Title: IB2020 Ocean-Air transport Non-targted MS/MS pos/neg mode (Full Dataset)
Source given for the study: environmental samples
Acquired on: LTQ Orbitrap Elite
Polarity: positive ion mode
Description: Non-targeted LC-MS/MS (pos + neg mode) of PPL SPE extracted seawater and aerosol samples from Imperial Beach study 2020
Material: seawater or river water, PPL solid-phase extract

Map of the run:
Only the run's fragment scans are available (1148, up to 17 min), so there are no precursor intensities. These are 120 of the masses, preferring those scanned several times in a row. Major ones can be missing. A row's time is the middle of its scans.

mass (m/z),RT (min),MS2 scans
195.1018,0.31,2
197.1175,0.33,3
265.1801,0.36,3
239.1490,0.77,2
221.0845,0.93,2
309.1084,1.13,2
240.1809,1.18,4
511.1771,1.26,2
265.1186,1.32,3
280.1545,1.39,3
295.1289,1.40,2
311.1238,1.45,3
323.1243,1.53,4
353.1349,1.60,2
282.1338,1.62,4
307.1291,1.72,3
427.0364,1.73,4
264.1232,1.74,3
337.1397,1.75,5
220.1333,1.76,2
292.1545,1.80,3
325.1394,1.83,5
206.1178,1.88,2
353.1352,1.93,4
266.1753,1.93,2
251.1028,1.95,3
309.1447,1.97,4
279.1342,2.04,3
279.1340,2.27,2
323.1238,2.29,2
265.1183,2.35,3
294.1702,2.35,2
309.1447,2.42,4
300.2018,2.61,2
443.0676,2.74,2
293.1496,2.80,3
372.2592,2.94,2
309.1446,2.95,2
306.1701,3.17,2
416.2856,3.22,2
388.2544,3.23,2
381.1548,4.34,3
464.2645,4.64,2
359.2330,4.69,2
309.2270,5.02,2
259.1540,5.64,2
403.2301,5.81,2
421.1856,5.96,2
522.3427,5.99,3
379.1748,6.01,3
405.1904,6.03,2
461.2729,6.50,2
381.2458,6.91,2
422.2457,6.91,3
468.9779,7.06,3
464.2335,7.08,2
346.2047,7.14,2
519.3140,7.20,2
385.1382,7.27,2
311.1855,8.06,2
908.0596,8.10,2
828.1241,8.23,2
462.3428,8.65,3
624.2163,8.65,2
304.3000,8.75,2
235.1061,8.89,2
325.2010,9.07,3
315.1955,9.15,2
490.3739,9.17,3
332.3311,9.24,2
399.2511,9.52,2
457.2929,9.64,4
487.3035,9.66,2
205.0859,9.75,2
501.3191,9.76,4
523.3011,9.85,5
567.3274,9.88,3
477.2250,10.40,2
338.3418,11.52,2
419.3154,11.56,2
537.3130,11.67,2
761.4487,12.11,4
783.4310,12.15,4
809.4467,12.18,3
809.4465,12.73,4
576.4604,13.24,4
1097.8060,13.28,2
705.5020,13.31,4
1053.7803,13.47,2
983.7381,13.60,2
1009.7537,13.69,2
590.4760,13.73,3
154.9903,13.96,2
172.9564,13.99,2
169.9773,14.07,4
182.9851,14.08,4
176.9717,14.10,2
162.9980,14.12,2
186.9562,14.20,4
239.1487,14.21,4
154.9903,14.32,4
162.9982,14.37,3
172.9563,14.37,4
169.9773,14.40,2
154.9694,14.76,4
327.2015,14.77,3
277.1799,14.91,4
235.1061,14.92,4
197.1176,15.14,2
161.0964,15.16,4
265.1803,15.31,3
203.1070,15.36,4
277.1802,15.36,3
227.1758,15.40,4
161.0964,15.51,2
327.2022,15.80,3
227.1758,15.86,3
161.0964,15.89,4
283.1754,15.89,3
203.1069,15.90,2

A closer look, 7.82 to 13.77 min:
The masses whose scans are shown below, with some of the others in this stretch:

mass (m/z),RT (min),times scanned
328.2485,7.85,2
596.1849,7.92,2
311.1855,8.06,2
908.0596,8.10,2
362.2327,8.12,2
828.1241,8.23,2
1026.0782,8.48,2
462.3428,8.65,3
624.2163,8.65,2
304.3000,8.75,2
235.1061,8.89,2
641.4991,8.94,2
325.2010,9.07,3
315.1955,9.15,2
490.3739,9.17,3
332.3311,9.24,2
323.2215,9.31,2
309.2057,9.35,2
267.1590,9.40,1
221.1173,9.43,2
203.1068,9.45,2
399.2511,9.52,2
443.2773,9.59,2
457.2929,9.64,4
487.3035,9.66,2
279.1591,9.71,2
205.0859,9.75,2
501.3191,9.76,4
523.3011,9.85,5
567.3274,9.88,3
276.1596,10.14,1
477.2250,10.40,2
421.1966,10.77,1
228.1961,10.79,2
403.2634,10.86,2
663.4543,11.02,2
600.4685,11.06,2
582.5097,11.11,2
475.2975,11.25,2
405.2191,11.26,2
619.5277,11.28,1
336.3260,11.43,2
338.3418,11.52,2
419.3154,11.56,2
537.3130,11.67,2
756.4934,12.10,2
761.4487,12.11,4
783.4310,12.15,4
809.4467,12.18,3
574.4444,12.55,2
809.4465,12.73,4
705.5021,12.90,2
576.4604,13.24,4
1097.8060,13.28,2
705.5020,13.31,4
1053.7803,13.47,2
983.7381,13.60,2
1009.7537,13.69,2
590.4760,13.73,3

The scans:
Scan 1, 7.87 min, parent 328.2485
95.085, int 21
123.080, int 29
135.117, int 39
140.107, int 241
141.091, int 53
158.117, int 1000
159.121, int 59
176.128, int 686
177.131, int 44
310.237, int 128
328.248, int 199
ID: C18H33NO4, [M+H]+, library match (level 2). SMILES CC(C)CC1NC(=O)CCCCCCCC(C)OC(=O)CC1O Isomers are not excluded.
Fragment ions: 328.248 C18H34NO4+ precursor; 310.237 C18H32NO3+ (loss of H2O); 176.128 C8H18NO3+; 158.117 C8H16NO2+; 140.107 C8H14NO+; 135.117 C10H15+; 123.080 C8H11O+

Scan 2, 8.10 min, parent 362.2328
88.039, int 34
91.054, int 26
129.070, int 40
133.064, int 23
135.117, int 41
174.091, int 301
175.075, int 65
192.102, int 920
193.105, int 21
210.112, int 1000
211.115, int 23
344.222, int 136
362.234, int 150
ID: C21H32NO4+; most likely C21H31NO4 as [M+H]+. No structure assigned. Estimated probability 0.72.
Fragment ions: 362.234 C21H32NO4+ precursor; 344.222 C21H30NO3+ (loss of H2O); 210.112 C11H16NO3+; 192.102 C11H14NO2+; 175.075 C11H11O2+; 174.091 C11H12NO+; 135.117 C10H15+; 129.070 C10H9+

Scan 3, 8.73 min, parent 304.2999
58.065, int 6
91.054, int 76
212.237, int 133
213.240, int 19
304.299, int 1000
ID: Benzododecinium, CCCCCCCCCCCC[N+](C)(C)Cc1ccccc1 or a close isomer (C21H38N, [M]+). Estimated probability 0.97. Class: Benzene and substituted derivatives.
Fragment ions: 304.299 C21H38N+ precursor; 212.237 C14H30N+ (loss of C7H8); 91.054 C7H7+; 58.065 C3H8N+

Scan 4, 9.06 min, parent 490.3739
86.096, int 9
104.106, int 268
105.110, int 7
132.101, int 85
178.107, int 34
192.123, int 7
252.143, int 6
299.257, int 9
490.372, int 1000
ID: Composition C26H52NO7+; not identified further. Estimated probability 0.99.
Fragment ions: 490.372 C26H52NO7+ precursor; 178.107 C7H16NO4+; 132.101 C6H14NO2+; 104.106 C5H14NO+

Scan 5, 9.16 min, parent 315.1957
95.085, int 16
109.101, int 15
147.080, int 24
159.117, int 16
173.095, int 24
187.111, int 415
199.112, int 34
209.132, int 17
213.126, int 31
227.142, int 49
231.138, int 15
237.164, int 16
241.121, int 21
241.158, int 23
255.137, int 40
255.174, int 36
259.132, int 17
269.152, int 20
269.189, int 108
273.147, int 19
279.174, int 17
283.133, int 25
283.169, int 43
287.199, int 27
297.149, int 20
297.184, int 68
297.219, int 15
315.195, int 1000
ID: C20H26O3, [M+H]+: 1,4a-dimethyl-9-oxo-7-propan-2-yl-3,4,10,10a-tetrahydro-2H-phenanthrene-1-carboxylic acid or an isomer (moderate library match). C12(C)CCCC(C)(C(=O)O)C1CC(=O)c1cc(C(C)C)ccc12.
Fragment ions: 315.195 C20H27O3+ precursor; 273.147 C17H21O3+ (loss of C3H6); 269.189 C19H25O+ (loss of CH2O2); 227.142 C16H19O+ (loss of C4H8O2); 213.126 C15H17O+; 209.132 C16H17+; 199.112 C14H15O+; 187.111 C13H15O+; 173.095 C12H13O+; 147.080 C10H11O+

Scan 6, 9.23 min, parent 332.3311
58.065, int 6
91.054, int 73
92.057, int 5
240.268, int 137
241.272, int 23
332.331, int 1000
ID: Benzyl-dimethyl-tetradecylammonium, CCCCCCCCCCCCCC[N+](C)(C)Cc1ccccc1 or a close isomer (C23H42N, [M]+). Estimated probability 0.96.
Fragment ions: 332.331 C23H42N+ precursor; 240.268 C16H34N+ (loss of C7H8); 91.054 C7H7+; 58.065 C3H8N+

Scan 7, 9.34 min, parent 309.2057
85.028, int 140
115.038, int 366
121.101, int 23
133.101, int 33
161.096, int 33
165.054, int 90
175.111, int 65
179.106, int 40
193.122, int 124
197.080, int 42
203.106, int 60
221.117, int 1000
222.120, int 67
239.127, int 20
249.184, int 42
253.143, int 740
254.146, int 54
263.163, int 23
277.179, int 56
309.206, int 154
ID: C18H29O4+; most likely C18H28O4 as [M+H]+. No structure assigned. Estimated probability 0.94.
Fragment ions: 309.206 C18H29O4+ precursor; 277.179 C17H25O3+ (loss of CH4O); 253.143 C14H21O4+ (loss of C4H8); 249.184 C16H25O2+ (loss of C2H4O2); 221.117 C13H17O3+ (loss of C5H12O); 197.080 C10H13O4+; 193.122 C12H17O2+; 179.106 C11H15O2+; 175.111 C12H15O+; 165.054 C9H9O3+; 115.038 C5H7O3+; 85.028 C4H5O2+

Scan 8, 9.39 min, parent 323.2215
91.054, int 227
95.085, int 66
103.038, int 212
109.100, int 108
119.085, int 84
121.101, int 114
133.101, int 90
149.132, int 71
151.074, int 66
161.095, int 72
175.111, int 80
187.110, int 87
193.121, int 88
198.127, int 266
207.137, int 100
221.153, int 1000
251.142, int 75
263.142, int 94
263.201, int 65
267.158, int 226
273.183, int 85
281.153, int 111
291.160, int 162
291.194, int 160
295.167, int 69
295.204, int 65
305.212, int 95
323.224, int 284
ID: Best ion formula, uncertain: C19H31O4+. Estimated probability 0.86.
Fragment ions: 323.224 C19H31O4+ precursor; 291.194 C18H27O3+ (loss of CH4O); 273.183 C18H25O2+; 267.158 C15H23O4+ (loss of C4H8); 221.153 C14H21O2+; 207.137 C13H19O2+; 193.121 C12H17O2+; 175.111 C12H15O+; 161.095 C11H13O+; 151.074 C9H11O2+; 149.132 C11H17+; 133.101 C10H13+; 121.101 C9H13+; 119.085 C9H11+; 109.100 C8H13+; 103.038 C4H7O3+; 95.085 C7H11+; 91.054 C7H7+

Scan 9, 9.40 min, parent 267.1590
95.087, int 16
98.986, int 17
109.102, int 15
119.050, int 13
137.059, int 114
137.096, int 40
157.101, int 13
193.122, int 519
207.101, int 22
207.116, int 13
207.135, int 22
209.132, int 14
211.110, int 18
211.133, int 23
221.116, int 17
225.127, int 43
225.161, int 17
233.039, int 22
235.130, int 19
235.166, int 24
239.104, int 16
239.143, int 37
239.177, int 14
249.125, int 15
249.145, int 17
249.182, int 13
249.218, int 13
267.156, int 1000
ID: Formula candidates: C15H23O4+ 0.89. Under C15H23O4+: fragment formulas: 211.133 C12H19O3+, 207.101 C12H15O3+, 193.122 C12H17O2+, 137.096 C9H13O+, 137.059 C8H9O2+.

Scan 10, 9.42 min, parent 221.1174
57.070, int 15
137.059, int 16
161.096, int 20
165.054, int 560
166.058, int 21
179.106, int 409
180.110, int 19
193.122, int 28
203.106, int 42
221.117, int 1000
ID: Composition C13H17O3+; not identified further. Estimated probability 1.00.
Fragment ions: 221.117 C13H17O3+ precursor; 203.106 C13H15O2+ (loss of H2O); 193.122 C12H17O2+ (loss of CO); 179.106 C11H15O2+ (loss of C2H2O); 165.054 C9H9O3+ (loss of C4H8)

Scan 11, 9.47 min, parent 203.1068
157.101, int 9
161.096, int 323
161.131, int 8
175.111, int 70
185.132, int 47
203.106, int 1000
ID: Composition C13H15O2+; not identified further. Estimated probability 1.00.
Fragment ions: 203.106 C13H15O2+ precursor; 175.111 C12H15O+ (loss of CO); 161.096 C11H13O+ (loss of C2H2O)

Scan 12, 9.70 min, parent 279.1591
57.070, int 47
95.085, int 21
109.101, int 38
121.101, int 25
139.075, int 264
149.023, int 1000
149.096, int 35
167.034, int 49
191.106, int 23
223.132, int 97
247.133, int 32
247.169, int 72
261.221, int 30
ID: C16H23O4+; most likely C16H22O4 as [M+H]+. No structure assigned. Estimated probability 1.00.
Possible structures for C16H22O4 [M+H]+ (probability): Dibutyl phthalate, CCCCOC(=O)c1ccccc1C(=O)OCCCC, p=0.16; ditert-butyl benzene-1,4-dicarboxylate, CC(C)(C)OC(=O)c1ccc(C(=O)OC(C)(C)C)cc1, p=0.07; Diisobutyl phthalate, CC(C)COC(=O)c1ccccc1C(=O)OCC(C)C, p=0.06; Di-tert-butyl phthalate, CC(C)(C)OC(=O)c1ccccc1C(=O)OC(C)(C)C, p=0.05; di-sec-butyl phthalate, CCC(C)OC(=O)c1ccccc1C(=O)OC(C)CC, p=0.03; not listed, p=0.63
Fragment ions: 223.132 C13H19O3+ (loss of C3H4O); 167.034 C8H7O4+; 149.023 C8H5O3+; 139.075 C8H11O2+; 57.070 C4H9+

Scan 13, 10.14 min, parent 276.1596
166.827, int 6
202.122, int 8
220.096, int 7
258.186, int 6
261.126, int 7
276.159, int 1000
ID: C16H22NO3+; most likely C16H21NO3 as [M+H]+. No structure assigned.

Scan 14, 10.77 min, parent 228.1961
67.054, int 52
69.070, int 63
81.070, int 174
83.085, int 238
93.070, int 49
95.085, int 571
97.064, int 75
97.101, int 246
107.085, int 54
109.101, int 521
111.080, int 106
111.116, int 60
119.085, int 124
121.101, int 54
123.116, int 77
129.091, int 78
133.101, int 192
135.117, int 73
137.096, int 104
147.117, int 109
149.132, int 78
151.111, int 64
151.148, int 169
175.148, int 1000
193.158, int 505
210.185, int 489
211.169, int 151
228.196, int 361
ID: Composition C13H26NO2+; not identified further. Estimated probability 1.00.
Fragment ions: 228.196 C13H26NO2+ precursor; 211.169 C13H23O2+ (loss of NH3); 210.185 C13H24NO+ (loss of H2O); 193.158 C13H21O+ (loss of H2O + NH3); 175.148 C13H19+ (loss of 2 H2O + NH3); 151.148 C11H19+ (loss of C2H7NO2); 151.111 C10H15O+; 149.132 C11H17+; 147.117 C11H15+; 135.117 C10H15+; 133.101 C10H13+; 129.091 C7H13O2+ (loss of C6H13N); 123.116 C9H15+; 121.101 C9H13+; 119.085 C9H11+; 111.116 C8H15+; 111.080 C7H11O+; 109.101 C8H13+; 107.085 C8H11+; 97.101 C7H13+; 97.064 C6H9O+; 95.085 C7H11+; 93.070 C7H9+; 83.085 C6H11+; 81.070 C6H9+; 69.070 C5H9+; 67.054 C5H7+

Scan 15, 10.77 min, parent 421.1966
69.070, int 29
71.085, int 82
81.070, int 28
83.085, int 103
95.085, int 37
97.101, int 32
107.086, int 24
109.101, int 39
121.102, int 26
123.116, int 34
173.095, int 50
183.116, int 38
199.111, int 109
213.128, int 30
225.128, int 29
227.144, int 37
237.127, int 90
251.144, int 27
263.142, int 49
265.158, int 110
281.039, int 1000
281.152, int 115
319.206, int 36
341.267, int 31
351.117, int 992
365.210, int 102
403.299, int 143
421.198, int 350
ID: Fragments with one fitting formula: 83.085 C6H11+, 71.085 C5H11+. Formula candidates: C21H29N2O7+ 0.39; C23H34O3PS+ 0.27.

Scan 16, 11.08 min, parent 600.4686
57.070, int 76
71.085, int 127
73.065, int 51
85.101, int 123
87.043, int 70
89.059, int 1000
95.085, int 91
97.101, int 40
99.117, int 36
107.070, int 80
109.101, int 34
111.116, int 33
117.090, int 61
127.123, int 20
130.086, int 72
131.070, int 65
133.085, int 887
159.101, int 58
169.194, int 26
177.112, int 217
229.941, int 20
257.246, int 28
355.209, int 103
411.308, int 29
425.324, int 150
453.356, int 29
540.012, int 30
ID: Composition C30H66NO10+; not identified further. Estimated probability 1.00.
Fragment ions: 177.112 C8H17O4+; 159.101 C8H15O3+; 133.085 C6H13O3+; 131.070 C6H11O3+; 117.090 C6H13O2+; 107.070 C4H11O3+; 97.101 C7H13+; 95.085 C7H11+; 89.059 C4H9O2+; 87.043 C4H7O2+; 85.101 C6H13+; 73.065 C4H9O+; 71.085 C5H11+; 57.070 C4H9+

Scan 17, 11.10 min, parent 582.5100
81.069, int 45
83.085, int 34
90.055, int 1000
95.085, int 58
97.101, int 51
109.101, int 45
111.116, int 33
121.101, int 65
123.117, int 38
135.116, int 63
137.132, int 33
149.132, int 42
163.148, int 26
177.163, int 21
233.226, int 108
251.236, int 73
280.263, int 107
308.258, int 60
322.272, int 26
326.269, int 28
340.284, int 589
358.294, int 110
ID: Composition C35H68NO5+; not identified further. Estimated probability 1.00.
Fragment ions: 358.294 C20H40NO4+; 340.284 C20H38NO3+; 308.258 C19H34NO2+; 280.263 C18H34NO+; 251.236 C17H31O+; 233.226 C17H29+; 149.132 C11H17+; 135.116 C10H15+; 121.101 C9H13+; 109.101 C8H13+; 97.101 C7H13+; 95.085 C7H11+; 90.055 C3H8NO2+; 81.069 C6H9+

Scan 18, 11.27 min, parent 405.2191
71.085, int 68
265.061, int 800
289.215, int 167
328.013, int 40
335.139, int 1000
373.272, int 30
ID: Best ion formula, uncertain: C23H34O4P+. Estimated probability 0.58.
Fragment ions: 335.139 C18H24O4P+ (loss of C5H10); 265.061 C13H14O4P+; 71.085 C5H11+

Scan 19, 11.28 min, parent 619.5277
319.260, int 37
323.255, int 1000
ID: Best ion formula, uncertain: C37H72NaO5+. Estimated probability 0.60.
Fragment ions: 323.255 C18H36NaO3+

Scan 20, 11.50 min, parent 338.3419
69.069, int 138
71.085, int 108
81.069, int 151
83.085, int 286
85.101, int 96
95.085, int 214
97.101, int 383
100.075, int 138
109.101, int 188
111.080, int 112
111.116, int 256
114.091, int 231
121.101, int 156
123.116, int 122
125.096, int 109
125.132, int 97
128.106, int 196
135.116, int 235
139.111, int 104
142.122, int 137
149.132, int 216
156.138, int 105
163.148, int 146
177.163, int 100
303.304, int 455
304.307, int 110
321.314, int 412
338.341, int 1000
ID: Lipid FA 22:1 amide (C22H43NO, [M+H]+), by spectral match. Double-bond position and branching are not determined.
Fragment ions: 338.341 C22H44NO+ precursor; 321.314 C22H41O+ (loss of NH3); 303.304 C22H39+ (loss of H2O + NH3); 177.163 C13H21+; 163.148 C12H19+; 156.138 C9H18NO+; 149.132 C11H17+; 142.122 C8H16NO+; 139.111 C9H15O+; 135.116 C10H15+; 128.106 C7H14NO+; 125.132 C9H17+; 125.096 C8H13O+; 123.116 C9H15+; 121.101 C9H13+; 114.091 C6H12NO+; 111.116 C8H15+; 111.080 C7H11O+; 109.101 C8H13+; 100.075 C5H10NO+; 97.101 C7H13+; 95.085 C7H11+; 85.101 C6H13+; 83.085 C6H11+; 81.069 C6H9+; 71.085 C5H11+; 69.069 C5H9+

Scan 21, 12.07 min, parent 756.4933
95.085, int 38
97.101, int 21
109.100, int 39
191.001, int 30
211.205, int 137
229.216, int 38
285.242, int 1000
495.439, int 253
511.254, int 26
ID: Level 3: SQDG 14:0_14:0 | C37H70O12S | [M+NH4]+. The spectrum gives chain length, not branching or attachment site.
Fragment ions: 495.439 C31H59O4+; 285.242 C17H33O3+; 211.205 C14H27O+

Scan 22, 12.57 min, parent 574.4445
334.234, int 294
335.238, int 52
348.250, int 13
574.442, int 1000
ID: C33H61NNaO5+; most likely C33H61NO5 as [M+Na]+. No structure assigned. Estimated probability 0.99. Class: Carboxylic acids and derivatives.
Possible structures for C33H61NO5 [M+Na]+ (probability): CC(C)CCCCCCCC=CCCC(=O)OC(CCCCCCCCCCC(C)C)CC(=O)NCC(=O)O, p=0.24; 2-[8-[(Z)-pentadec-9-enoyl]oxyhexadecanoylamino]acetic acid, CCCCCC=CCCCCCCCC(=O)OC(CCCCCCCC)CCCCCCC(=O)NCC(=O)O, p=0.13; not listed, p=0.63
Fragment ions: 574.442 C33H61NNaO5+ precursor; 348.250 C19H35NNaO3+; 334.234 C18H33NNaO3+

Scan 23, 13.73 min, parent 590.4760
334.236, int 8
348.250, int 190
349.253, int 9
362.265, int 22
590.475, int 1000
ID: C34H65NNaO5+; most likely C34H65NO5 as [M+Na]+. No structure assigned. Estimated probability 0.99.
Fragment ions: 590.475 C34H65NNaO5+ precursor; 362.265 C20H37NNaO3+; 348.250 C19H35NNaO3+

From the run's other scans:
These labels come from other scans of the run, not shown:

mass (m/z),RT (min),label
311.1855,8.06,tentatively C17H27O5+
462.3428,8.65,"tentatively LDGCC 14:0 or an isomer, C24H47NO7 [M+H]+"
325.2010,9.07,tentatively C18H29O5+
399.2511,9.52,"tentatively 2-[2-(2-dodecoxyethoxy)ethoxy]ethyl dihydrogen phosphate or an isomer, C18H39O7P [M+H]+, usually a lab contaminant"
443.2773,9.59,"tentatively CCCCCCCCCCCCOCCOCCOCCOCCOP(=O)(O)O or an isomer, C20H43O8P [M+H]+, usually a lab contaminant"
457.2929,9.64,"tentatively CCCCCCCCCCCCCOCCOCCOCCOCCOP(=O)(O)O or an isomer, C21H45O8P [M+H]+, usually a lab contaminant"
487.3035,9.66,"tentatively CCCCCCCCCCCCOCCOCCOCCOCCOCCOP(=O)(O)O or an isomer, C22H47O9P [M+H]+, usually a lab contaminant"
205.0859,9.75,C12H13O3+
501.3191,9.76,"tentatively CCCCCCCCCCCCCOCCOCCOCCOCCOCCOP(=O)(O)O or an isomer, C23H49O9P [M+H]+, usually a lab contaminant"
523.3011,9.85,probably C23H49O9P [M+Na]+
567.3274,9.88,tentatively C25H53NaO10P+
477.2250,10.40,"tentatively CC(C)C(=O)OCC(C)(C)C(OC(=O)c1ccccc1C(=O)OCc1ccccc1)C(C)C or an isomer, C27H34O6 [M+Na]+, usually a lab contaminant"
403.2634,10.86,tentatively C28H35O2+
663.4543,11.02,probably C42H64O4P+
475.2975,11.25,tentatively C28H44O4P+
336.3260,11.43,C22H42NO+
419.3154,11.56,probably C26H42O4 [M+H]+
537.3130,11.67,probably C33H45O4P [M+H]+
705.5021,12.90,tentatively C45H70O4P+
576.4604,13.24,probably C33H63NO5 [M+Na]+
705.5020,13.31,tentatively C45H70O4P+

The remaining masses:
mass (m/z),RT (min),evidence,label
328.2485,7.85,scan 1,"putatively CC(C)CC1NC(=O)CCCCCCCC(C)OC(=O)CC1O, C18H33NO4 [M+H]+"
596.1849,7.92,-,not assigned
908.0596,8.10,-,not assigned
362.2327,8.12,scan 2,probably C21H31NO4 [M+H]+
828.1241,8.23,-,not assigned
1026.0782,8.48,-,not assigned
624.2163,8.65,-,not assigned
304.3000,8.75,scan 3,"Benzododecinium or an isomer, C21H38N [M]+, usually a lab contaminant"
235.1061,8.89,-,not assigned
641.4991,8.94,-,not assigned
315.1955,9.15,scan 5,"tentatively 1,4a-dimethyl-9-oxo-7-propan-2-yl-3,4,10,10a-tetrahydro-2H-phenanthrene-1-carboxylic acid or an isomer, C20H26O3 [M+H]+"
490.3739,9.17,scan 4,C26H52NO7+
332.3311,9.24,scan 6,"Benzyl-dimethyl-tetradecylammonium or an isomer, C23H42N [M]+, usually a lab contaminant"
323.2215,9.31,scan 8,tentatively C19H31O4+
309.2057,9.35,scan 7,probably C18H28O4 [M+H]+
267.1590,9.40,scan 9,not assigned
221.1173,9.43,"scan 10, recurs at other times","C13H17O3+ (perhaps background, or a peak's tail)"
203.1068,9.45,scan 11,C13H15O2+
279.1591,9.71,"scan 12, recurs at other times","probably C16H22O4 [M+H]+ (perhaps background, or a peak's tail)"
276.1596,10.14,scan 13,probably C16H21NO3 [M+H]+
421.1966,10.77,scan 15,not assigned
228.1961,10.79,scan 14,C13H26NO2+
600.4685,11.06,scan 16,"C30H66NO10+, in a PEG-type series, so probably a contaminant"
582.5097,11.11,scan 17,C35H68NO5+
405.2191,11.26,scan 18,tentatively C23H34O4P+
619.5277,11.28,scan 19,tentatively C37H72NaO5+
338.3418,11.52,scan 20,"putatively FA 22:1 amide, C22H43NO [M+H]+, usually a lab contaminant"
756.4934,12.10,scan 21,"SQDG 14:0_14:0, C37H70O12S [M+NH4]+"
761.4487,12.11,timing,probably [M+Na]+ of the molecule that gives 756.4934 (SQDG 14:0_14:0)
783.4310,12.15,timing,probably [M+2Na-H]+ of the molecule that gives 756.4934 (SQDG 14:0_14:0)
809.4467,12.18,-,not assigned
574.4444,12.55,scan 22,probably C33H61NO5 [M+Na]+
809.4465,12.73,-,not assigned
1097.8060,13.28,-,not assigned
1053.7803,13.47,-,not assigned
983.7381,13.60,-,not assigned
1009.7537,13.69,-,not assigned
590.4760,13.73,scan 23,probably C34H65NO5 [M+Na]+

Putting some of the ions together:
- At 12.10 min, 3 masses probably come from one molecule, SQDG 14:0_14:0 (C37H70O12S): 756.4934 [M+NH4]+, 761.4487 [M+Na]+ and 783.4310 [M+2Na-H]+.